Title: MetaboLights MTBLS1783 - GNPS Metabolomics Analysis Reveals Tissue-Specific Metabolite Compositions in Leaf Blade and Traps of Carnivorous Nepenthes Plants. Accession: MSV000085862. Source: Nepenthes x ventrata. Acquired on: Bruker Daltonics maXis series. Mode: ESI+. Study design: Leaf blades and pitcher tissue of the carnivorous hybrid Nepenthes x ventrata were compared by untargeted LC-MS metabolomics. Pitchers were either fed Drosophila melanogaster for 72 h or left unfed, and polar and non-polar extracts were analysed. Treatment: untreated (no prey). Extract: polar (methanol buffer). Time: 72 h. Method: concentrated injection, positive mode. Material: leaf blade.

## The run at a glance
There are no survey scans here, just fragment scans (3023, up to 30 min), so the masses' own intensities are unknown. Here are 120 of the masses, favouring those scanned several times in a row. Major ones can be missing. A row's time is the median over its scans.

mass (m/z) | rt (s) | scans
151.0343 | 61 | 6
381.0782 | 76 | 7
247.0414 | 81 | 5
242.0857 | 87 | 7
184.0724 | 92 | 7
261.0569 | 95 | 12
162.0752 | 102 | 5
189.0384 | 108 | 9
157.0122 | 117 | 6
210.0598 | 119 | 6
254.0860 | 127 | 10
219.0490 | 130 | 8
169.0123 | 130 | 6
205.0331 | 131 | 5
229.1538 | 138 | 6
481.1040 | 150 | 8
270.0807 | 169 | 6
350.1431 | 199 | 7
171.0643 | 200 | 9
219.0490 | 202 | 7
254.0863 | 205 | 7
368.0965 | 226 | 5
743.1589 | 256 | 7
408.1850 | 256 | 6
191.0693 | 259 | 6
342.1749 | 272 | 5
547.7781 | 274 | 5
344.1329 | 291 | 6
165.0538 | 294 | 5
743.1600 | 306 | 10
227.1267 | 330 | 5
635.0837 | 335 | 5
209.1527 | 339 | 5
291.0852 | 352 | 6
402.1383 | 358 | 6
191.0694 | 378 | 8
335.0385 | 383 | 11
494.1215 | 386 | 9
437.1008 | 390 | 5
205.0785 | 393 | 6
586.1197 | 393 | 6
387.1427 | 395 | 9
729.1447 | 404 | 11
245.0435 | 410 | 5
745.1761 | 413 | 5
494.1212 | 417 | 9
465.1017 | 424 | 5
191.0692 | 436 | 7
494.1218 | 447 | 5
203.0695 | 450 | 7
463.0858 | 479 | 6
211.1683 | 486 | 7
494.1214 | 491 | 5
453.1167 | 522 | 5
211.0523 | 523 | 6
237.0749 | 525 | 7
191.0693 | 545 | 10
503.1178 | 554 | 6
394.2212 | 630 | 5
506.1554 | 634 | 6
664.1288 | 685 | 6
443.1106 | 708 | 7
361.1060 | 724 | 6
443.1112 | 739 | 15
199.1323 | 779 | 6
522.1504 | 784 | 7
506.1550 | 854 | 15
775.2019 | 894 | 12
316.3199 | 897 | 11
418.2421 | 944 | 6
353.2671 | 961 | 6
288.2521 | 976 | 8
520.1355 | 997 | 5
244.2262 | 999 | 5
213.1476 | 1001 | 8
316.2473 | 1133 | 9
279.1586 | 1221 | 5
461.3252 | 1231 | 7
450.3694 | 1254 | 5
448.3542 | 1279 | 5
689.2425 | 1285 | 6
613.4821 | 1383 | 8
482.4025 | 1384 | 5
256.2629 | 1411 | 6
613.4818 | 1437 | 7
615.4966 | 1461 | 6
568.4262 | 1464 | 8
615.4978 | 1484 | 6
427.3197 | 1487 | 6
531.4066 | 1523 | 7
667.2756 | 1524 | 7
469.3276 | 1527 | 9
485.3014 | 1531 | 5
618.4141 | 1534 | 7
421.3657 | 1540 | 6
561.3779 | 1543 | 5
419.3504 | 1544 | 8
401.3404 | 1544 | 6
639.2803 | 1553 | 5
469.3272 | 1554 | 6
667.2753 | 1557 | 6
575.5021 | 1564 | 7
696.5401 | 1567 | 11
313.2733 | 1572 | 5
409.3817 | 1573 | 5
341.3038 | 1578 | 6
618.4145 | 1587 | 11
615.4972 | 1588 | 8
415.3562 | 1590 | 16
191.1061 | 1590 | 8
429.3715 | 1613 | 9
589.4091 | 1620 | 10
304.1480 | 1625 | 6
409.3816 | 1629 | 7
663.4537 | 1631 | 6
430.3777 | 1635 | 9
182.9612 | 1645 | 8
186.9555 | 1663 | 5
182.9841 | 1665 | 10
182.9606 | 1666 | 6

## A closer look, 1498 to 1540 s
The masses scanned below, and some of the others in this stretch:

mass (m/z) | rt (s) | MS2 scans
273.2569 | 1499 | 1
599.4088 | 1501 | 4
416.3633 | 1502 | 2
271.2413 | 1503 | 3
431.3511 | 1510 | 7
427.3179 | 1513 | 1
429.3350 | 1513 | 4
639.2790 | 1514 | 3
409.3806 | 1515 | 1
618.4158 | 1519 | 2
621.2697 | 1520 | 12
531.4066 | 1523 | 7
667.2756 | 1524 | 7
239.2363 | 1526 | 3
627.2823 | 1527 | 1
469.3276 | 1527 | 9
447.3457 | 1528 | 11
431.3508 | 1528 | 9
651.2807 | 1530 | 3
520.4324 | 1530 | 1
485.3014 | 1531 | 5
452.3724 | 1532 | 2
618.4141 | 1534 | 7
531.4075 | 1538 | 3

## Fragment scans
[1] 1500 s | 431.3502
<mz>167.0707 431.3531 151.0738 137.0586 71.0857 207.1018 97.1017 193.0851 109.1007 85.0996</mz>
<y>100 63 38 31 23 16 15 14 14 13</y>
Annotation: Ion formula C28H47O3+; adduct and structure open.
Peaks: 71.0857: C5H11+ | 97.1017: C7H13+ | 109.1007: C8H13+ | 137.0586: C8H9O2+ | 167.0707: C9H11O3+ | 193.0851: C11H13O3+ | 207.1018: C12H15O3+ | 431.3531: C28H47O3+ precursor

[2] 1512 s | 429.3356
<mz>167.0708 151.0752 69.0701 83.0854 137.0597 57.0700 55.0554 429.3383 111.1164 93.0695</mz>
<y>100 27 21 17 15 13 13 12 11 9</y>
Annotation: Ion formula C28H45O3+; adduct and structure open. Class: Prenol lipids.
Peaks: 57.0700: C4H9+ | 69.0701: C5H9+ | 83.0854: C6H11+ | 93.0695: C7H9+ | 111.1164: C8H15+ | 137.0597: C8H9O2+ | 151.0752: C9H11O2+ | 167.0708: C9H11O3+

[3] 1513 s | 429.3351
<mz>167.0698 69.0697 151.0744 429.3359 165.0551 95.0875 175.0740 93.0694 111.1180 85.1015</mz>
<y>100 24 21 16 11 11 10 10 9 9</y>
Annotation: Ion formula C28H45O3+; adduct and structure open.
Peaks: 69.0697: C5H9+ | 85.1015: C6H13+ | 93.0694: C7H9+ | 151.0744: C9H11O2+ | 165.0551: C9H9O3+ | 167.0698: C9H11O3+ | 175.0740: C11H11O2+ | 429.3359: C28H45O3+ precursor

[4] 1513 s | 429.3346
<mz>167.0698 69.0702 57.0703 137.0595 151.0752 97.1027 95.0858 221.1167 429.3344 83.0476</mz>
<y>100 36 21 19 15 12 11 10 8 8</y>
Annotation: Ion formula C28H45O3+; adduct and structure open.
Peaks: 57.0703: C4H9+ | 69.0702: C5H9+ | 95.0858: C7H11+ | 137.0595: C8H9O2+ | 151.0752: C9H11O2+ | 167.0698: C9H11O3+ | 221.1167: C13H17O3+ | 429.3344: C28H45O3+ precursor

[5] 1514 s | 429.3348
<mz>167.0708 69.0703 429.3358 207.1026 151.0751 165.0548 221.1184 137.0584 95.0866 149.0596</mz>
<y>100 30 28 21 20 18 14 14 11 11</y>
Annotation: Ion formula C28H45O3+; adduct and structure open.
Peaks: 69.0703: C5H9+ | 137.0584: C8H9O2+ | 149.0596: C9H9O2+ | 151.0751: C9H11O2+ | 165.0548: C9H9O3+ | 167.0708: C9H11O3+ | 429.3358: C28H45O3+ precursor

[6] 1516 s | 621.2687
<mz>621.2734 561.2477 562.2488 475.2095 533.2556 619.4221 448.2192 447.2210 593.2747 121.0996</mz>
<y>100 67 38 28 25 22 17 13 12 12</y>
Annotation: Losses from the precursor: CO to 593.2747, C2H4O2 to 561.2477. Formula: undetermined. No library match.

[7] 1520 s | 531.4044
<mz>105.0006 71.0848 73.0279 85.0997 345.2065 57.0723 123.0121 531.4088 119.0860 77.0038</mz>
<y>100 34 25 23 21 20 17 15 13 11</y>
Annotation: C30H59O5S+; most likely C30H58O5S as [M+H]+. No structure assigned. This scan alone may not settle the call.
Peaks: 71.0848: C5H11+ | 73.0279: C3H5O2+ | 105.0006: C3H5O2S+ | 119.0860: C9H11+ | 531.4088: C30H59O5S+ precursor
Possible structures for C30H58O5S [M+H]+ (probability): Didodecyl 3,3'-sulphinylbispropionate, CCCCCCCCCCCCOC(=O)CC[S+]([O-])CCC(=O)OCCCCCCCCCCCC: 19% | CCCCCCCCCCCCOC(=O)CCSCCC(=O)OCCCCCCC(O)CCCCC: 7% | CCCCCCCCCCCCOC(=O)CCSCC(O)C(=O)OCCCCCCCCCCCC: 4% | not listed: 70%

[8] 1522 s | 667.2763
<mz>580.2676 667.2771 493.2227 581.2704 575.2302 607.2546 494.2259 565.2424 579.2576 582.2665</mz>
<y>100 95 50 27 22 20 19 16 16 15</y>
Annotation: Losses from the precursor: C2H4O2 to 607.2546. Formula: undetermined. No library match.

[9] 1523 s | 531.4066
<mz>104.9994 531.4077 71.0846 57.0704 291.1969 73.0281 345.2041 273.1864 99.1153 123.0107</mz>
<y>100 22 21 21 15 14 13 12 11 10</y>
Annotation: [M+H]+ of C30H58O5S; probably CCCCCCCCCCCCOC(=O)CCSCCC(=O)OCCCCCCC(O)CCCCC or a near isomer.
Peaks: 57.0704: C4H9+ | 71.0846: C5H11+ | 73.0281: C3H5O2+ | 104.9994: C3H5O2S+ | 123.0107: C3H7O3S+ | 273.1864: C15H29O2S+ | 291.1969: C15H31O3S+ | 531.4077: C30H59O5S+ precursor

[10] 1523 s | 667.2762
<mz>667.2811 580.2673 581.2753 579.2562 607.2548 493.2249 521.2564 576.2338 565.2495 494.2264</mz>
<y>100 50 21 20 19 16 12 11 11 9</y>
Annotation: C35H36FN8O5+ fits the precursor's mass; [M+H]+ of C35H35FN8O5. Structure not assigned.
Peaks: 565.2495: C33H32FN5O3+• | 607.2548: C33H32FN8O3+ (loss of C2H4O2) | 667.2811: C35H36FN8O5+ precursor

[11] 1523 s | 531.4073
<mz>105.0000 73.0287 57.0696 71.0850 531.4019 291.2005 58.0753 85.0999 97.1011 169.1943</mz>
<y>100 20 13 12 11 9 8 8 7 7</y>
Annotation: C30H59O5S+; most likely C30H58O5S as [M+H]+. No structure assigned. Class: Carboxylic acids and derivatives.
Peaks: 57.0696: C4H9+ | 71.0850: C5H11+ | 73.0287: C3H5O2+ | 97.1011: C7H13+ | 105.0000: C3H5O2S+ | 169.1943: C12H25+ | 531.4019: C30H59O5S+ precursor
Possible structures for C30H58O5S [M+H]+ (probability): Didodecyl 3,3'-sulphinylbispropionate, CCCCCCCCCCCCOC(=O)CC[S+]([O-])CCC(=O)OCCCCCCCCCCCC: 20% | CCCCCCCCCCCCOC(=O)CCSCCC(=O)OCCCCCCC(O)CCCCC: 4% | not listed: 76%

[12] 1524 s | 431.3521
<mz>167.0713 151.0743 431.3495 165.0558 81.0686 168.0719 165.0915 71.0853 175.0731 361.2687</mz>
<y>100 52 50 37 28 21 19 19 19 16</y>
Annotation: Ion formula probably C28H47O3+. This scan alone may not settle the call.

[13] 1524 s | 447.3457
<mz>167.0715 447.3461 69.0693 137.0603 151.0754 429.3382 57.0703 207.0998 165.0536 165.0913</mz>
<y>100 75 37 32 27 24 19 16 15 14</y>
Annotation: Ion formula C28H47O4+; adduct and structure open.
Peaks: 57.0703: C4H9+ | 69.0693: C5H9+ | 137.0603: C8H9O2+ | 151.0754: C9H11O2+ | 165.0536: C9H9O3+ | 165.0913: C10H13O2+ | 447.3461: C28H47O4+ precursor

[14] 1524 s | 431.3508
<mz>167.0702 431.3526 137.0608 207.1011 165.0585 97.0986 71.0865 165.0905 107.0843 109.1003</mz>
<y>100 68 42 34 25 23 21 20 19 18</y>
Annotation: Ion formula probably C28H47O3+.

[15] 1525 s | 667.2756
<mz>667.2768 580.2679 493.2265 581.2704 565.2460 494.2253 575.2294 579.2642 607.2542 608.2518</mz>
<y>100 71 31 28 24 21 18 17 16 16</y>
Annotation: Losses from the precursor: C2H4O2 to 607.2542. Formula: undetermined. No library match.

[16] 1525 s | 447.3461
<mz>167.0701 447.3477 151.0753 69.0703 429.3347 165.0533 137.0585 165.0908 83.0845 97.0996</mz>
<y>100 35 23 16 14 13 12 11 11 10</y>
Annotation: Ion formula C28H47O4+; adduct and structure open.
Peaks: 69.0703: C5H9+ | 83.0845: C6H11+ | 137.0585: C8H9O2+ | 151.0753: C9H11O2+ | 165.0533: C9H9O3+ | 165.0908: C10H13O2+ | 167.0701: C9H11O3+ | 429.3347: C28H45O3+ (loss of H2O) | 447.3477: C28H47O4+ precursor

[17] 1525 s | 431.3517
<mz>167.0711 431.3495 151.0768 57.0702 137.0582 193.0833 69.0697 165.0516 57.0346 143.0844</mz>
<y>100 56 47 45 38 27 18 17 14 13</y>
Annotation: Ion formula C28H47O3+; adduct and structure open. This scan alone may not settle the call.

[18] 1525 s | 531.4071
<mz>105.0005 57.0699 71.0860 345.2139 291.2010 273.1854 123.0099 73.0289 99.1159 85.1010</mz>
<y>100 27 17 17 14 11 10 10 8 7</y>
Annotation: [M+H]+ of C30H58O5S; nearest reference CCCCCCCCCCCCOC(=O)CCSCCC(=O)OCCCCCCC(O)CCCCC, or a close isomer. Chain, branch and double-bond positions are not determined.
Peaks: 71.0860: C5H11+ | 73.0289: C3H5O2+ | 85.1010: C6H13+ | 99.1159: C7H15+ | 105.0005: C3H5O2S+ | 123.0099: C3H7O3S+ | 273.1854: C18H25O2+

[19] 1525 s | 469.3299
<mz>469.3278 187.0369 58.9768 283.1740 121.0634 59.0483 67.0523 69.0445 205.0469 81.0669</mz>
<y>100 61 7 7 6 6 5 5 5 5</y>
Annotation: Ion formula probably C28H46NaO4+. This ion alone may not settle the call.
Peaks: 59.0483: C3H7O+ | 187.0369: C9H8NaO3+ | 205.0469: C9H10NaO4+ | 469.3278: C28H46NaO4+ precursor

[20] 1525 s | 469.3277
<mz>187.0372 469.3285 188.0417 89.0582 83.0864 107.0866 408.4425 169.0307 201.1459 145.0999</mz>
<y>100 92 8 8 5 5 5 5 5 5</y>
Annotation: Ion formula probably C30H45O4+. This scan alone may not settle the call.

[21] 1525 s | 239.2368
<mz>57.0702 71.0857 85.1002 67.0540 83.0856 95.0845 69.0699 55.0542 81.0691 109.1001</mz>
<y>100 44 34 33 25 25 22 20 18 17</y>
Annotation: Ion formula C16H31O+; adduct and structure open. Class: Fatty Acyls.
Peaks: 55.0542: C4H7+ | 57.0702: C4H9+ | 67.0540: C5H7+ | 69.0699: C5H9+ | 71.0857: C5H11+ | 81.0691: C6H9+ | 83.0856: C6H11+ | 85.1002: C6H13+ | 95.0845: C7H11+ | 109.1001: C8H13+

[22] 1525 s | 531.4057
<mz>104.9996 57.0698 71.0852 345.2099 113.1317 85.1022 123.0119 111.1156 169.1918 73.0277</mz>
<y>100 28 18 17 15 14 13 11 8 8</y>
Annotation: [M+H]+ of C30H58O5S; probably CCCCCCCCCCCCOC(=O)CCSCCC(=O)OCCCCCCC(O)CCCCC or a near isomer.
Peaks: 57.0698: C4H9+ | 71.0852: C5H11+ | 73.0277: C3H5O2+ | 104.9996: C3H5O2S+ | 111.1156: C8H15+ | 113.1317: C8H17+ | 345.2099: C18H33O4S+

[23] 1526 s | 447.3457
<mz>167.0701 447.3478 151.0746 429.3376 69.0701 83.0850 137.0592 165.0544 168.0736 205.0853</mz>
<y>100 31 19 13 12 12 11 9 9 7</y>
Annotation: Ion formula C28H47O4+; adduct and structure open.
Peaks: 69.0701: C5H9+ | 83.0850: C6H11+ | 137.0592: C8H9O2+ | 151.0746: C9H11O2+ | 165.0544: C9H9O3+ | 167.0701: C9H11O3+ | 205.0853: C12H13O3+ | 429.3376: C28H45O3+ (loss of H2O) | 447.3478: C28H47O4+ precursor

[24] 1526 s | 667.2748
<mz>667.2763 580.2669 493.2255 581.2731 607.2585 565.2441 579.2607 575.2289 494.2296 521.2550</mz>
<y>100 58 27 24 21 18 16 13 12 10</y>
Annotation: Ion formula probably C37H39N4O8+. The call may need more than this one scan.
Peaks: 493.2255: C35H29N2O+ | 565.2441: C33H33N4O5+ | 575.2289: C34H31N4O5+ (loss of C3H8O3) | 579.2607: C34H35N4O5+ (loss of C3H4O3) | 667.2763: C37H39N4O8+ precursor

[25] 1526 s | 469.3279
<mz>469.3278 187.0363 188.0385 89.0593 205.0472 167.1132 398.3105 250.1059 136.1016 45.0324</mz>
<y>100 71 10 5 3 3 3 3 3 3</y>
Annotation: Ion formula probably C30H45O4+. This scan alone may not settle the call.

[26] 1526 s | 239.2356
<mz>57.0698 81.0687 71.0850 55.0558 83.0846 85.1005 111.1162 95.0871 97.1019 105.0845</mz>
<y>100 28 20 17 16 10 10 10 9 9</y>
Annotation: Ion formula C16H31O+; adduct and structure open. Class: Fatty Acyls. This scan alone may not settle the call.
Peaks: 57.0698: C4H9+ | 71.0850: C5H11+ | 83.0846: C6H11+ | 85.1005: C6H13+ | 97.1019: C7H13+ | 111.1162: C8H15+
Possible structures for C16H32O2 [M+H-H2O]+ (probability): Palmitic acid, CCCCCCCCCCCCCCCC(=O)O: 12% | CCCCCCCCCCCC(=O)CCC(C)O (in silico): 6% | 1-hydroxyhexadecan-4-one, CCCCCCCCCCCCC(=O)CCCO: 6% | 1-hydroxyhexadecan-5-one, CCCCCCCCCCCC(=O)CCCCO: 5% | CCCCCCCCCCCCC(=O)CC(C)O (in silico): 3% | not listed: 68%

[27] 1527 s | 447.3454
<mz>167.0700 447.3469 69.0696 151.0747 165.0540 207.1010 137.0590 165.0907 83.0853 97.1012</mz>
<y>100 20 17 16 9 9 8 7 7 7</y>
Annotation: Ion formula C28H47O4+; adduct and structure open.
Peaks: 69.0696: C5H9+ | 83.0853: C6H11+ | 97.1012: C7H13+ | 137.0590: C8H9O2+ | 151.0747: C9H11O2+ | 165.0540: C9H9O3+ | 165.0907: C10H13O2+ | 167.0700: C9H11O3+ | 207.1010: C12H15O3+ | 447.3469: C28H47O4+ precursor

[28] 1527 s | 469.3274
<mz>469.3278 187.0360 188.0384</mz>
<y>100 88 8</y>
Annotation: Ion formula probably C30H45O4+. This scan alone may not settle the call.

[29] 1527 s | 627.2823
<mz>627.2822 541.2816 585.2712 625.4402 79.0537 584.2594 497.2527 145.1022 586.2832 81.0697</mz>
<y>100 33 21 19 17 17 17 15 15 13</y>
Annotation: Losses from the precursor: C2H2O to 585.2712, C3H2O3 to 541.2816. Low-mass fragments fit 81.0697 C6H9+, 79.0537 C6H7+. Formula: undetermined. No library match.

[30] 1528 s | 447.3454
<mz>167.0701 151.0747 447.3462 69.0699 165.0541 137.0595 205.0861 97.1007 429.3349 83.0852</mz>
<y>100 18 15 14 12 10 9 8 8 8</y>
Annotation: Ion formula C28H47O4+; adduct and structure open.
Peaks: 69.0699: C5H9+ | 83.0852: C6H11+ | 97.1007: C7H13+ | 137.0595: C8H9O2+ | 151.0747: C9H11O2+ | 165.0541: C9H9O3+ | 167.0701: C9H11O3+ | 205.0861: C12H13O3+ | 429.3349: C28H45O3+ (loss of H2O) | 447.3462: C28H47O4+ precursor

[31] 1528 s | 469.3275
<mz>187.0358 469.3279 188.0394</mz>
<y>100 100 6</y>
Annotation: Ion formula probably C30H45O4+. This scan alone may not settle the call.

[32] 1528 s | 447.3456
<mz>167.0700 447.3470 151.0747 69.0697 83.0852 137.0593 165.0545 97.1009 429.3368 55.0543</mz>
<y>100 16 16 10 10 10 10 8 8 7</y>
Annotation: Ion formula C28H47O4+; adduct and structure open.
Peaks: 55.0543: C4H7+ | 69.0697: C5H9+ | 83.0852: C6H11+ | 97.1009: C7H13+ | 137.0593: C8H9O2+ | 151.0747: C9H11O2+ | 165.0545: C9H9O3+ | 167.0700: C9H11O3+ | 429.3368: C28H45O3+ (loss of H2O) | 447.3470: C28H47O4+ precursor

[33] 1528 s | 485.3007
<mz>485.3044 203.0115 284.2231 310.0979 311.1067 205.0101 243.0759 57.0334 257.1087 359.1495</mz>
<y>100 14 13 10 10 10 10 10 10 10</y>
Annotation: Ion formula probably C28H46KO4+. This ion alone may not settle the call.

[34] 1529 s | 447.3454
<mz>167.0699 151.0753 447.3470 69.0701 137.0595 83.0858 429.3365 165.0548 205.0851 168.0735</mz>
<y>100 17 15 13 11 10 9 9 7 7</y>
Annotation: Ion formula C28H47O4+; adduct and structure open.
Peaks: 69.0701: C5H9+ | 83.0858: C6H11+ | 137.0595: C8H9O2+ | 151.0753: C9H11O2+ | 165.0548: C9H9O3+ | 167.0699: C9H11O3+ | 205.0851: C12H13O3+ | 429.3365: C28H45O3+ (loss of H2O) | 447.3470: C28H47O4+ precursor

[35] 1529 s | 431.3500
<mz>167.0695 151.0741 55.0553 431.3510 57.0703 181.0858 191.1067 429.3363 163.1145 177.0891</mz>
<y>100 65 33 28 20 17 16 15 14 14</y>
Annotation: Ion formula probably C28H47O3+.
Peaks: 57.0703: C4H9+ | 151.0741: C9H11O2+ | 167.0695: C9H11O3+ | 181.0858: C10H13O3+ | 191.1067: C12H15O2+ | 431.3510: C28H47O3+ precursor

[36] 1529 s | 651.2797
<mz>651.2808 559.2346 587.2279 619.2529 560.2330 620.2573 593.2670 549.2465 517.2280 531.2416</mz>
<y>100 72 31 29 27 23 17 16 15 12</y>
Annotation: Ion formula probably C37H39N4O7+. This scan alone may not settle the call.
Peaks: 531.2416: C35H33NO4+• | 549.2465: C33H33N4O4+ | 559.2346: C34H31N4O4+ (loss of C3H8O3) | 587.2279: C35H31N4O5+ | 619.2529: C36H35N4O6+ (loss of CH4O) | 651.2808: C37H39N4O7+ precursor

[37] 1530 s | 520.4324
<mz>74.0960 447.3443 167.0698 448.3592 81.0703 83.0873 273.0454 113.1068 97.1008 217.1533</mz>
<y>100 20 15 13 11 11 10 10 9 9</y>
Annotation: Ion formula probably C32H58NO4+. This scan alone may not settle the call.
Peaks: 74.0960: C4H12N+ | 81.0703: C6H9+ | 97.1008: C7H13+ | 167.0698: C9H11O3+ | 447.3443: C28H47O4+ (loss of C4H11N)

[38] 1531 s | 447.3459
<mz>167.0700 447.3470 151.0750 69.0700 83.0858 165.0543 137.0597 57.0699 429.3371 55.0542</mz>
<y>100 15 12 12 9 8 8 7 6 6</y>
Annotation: Ion formula C28H47O4+; adduct and structure open.
Peaks: 55.0542: C4H7+ | 57.0699: C4H9+ | 69.0700: C5H9+ | 83.0858: C6H11+ | 137.0597: C8H9O2+ | 151.0750: C9H11O2+ | 165.0543: C9H9O3+ | 167.0700: C9H11O3+ | 429.3371: C28H45O3+ (loss of H2O) | 447.3470: C28H47O4+ precursor

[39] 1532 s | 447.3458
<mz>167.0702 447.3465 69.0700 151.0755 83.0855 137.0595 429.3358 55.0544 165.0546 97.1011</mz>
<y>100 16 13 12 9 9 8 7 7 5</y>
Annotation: Ion formula C28H47O4+; adduct and structure open.
Peaks: 55.0544: C4H7+ | 69.0700: C5H9+ | 83.0855: C6H11+ | 97.1011: C7H13+ | 137.0595: C8H9O2+ | 151.0755: C9H11O2+ | 165.0546: C9H9O3+ | 167.0702: C9H11O3+ | 429.3358: C28H45O3+ (loss of H2O) | 447.3465: C28H47O4+ precursor

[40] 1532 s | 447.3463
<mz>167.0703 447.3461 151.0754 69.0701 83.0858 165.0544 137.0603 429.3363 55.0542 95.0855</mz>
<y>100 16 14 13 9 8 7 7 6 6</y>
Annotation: Ion formula C28H47O4+; adduct and structure open.
Peaks: 55.0542: C4H7+ | 69.0701: C5H9+ | 83.0858: C6H11+ | 95.0855: C7H11+ | 137.0603: C8H9O2+ | 151.0754: C9H11O2+ | 165.0544: C9H9O3+ | 167.0703: C9H11O3+ | 429.3363: C28H45O3+ (loss of H2O) | 447.3461: C28H47O4+ precursor

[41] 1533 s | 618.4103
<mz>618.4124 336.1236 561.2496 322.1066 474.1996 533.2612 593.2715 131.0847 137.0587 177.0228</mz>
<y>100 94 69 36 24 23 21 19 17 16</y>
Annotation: Low-mass fragments fit 131.0847 C10H11+. Formula: undetermined. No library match.

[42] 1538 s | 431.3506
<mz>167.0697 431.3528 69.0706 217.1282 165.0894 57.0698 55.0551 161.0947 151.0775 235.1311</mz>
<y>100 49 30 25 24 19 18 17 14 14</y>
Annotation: Ion formula C28H47O3+; adduct and structure open.
Peaks: 57.0698: C4H9+ | 69.0706: C5H9+ | 167.0697: C9H11O3+ | 235.1311: C14H19O3+ | 431.3528: C28H47O3+ precursor

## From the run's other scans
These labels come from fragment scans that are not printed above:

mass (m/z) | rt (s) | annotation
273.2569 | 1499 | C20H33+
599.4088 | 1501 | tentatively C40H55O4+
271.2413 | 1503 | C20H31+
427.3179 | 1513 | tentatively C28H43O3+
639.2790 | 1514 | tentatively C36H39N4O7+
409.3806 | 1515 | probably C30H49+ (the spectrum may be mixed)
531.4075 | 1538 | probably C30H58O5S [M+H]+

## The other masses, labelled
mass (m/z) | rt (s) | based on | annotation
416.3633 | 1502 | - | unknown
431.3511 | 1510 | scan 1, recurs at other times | C28H47O3+ (perhaps background, or a peak's tail)
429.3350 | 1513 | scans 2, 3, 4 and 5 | C28H45O3+
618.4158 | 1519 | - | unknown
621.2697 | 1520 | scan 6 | unknown
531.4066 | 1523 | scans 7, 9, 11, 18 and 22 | likely CCCCCCCCCCCCOC(=O)CCSCCC(=O)OCCCCCCC(O)CCCCC or an isomer, C30H58O5S [M+H]+, usually a lab contaminant
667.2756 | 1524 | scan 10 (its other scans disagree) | probably C35H35FN8O5 [M+H]+
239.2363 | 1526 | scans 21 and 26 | C16H31O+
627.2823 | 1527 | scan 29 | unknown
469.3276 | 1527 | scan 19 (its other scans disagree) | tentatively C28H46NaO4+
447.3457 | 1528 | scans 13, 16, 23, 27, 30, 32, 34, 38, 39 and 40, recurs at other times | C28H47O4+ (perhaps background, or a peak's tail)
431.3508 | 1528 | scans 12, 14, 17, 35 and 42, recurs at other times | tentatively C28H47O3+ (perhaps background, or a peak's tail)
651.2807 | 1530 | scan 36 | tentatively C37H39N4O7+
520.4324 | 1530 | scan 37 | tentatively C32H58NO4+
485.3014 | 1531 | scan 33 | tentatively C28H46KO4+
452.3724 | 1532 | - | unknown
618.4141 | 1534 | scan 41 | unknown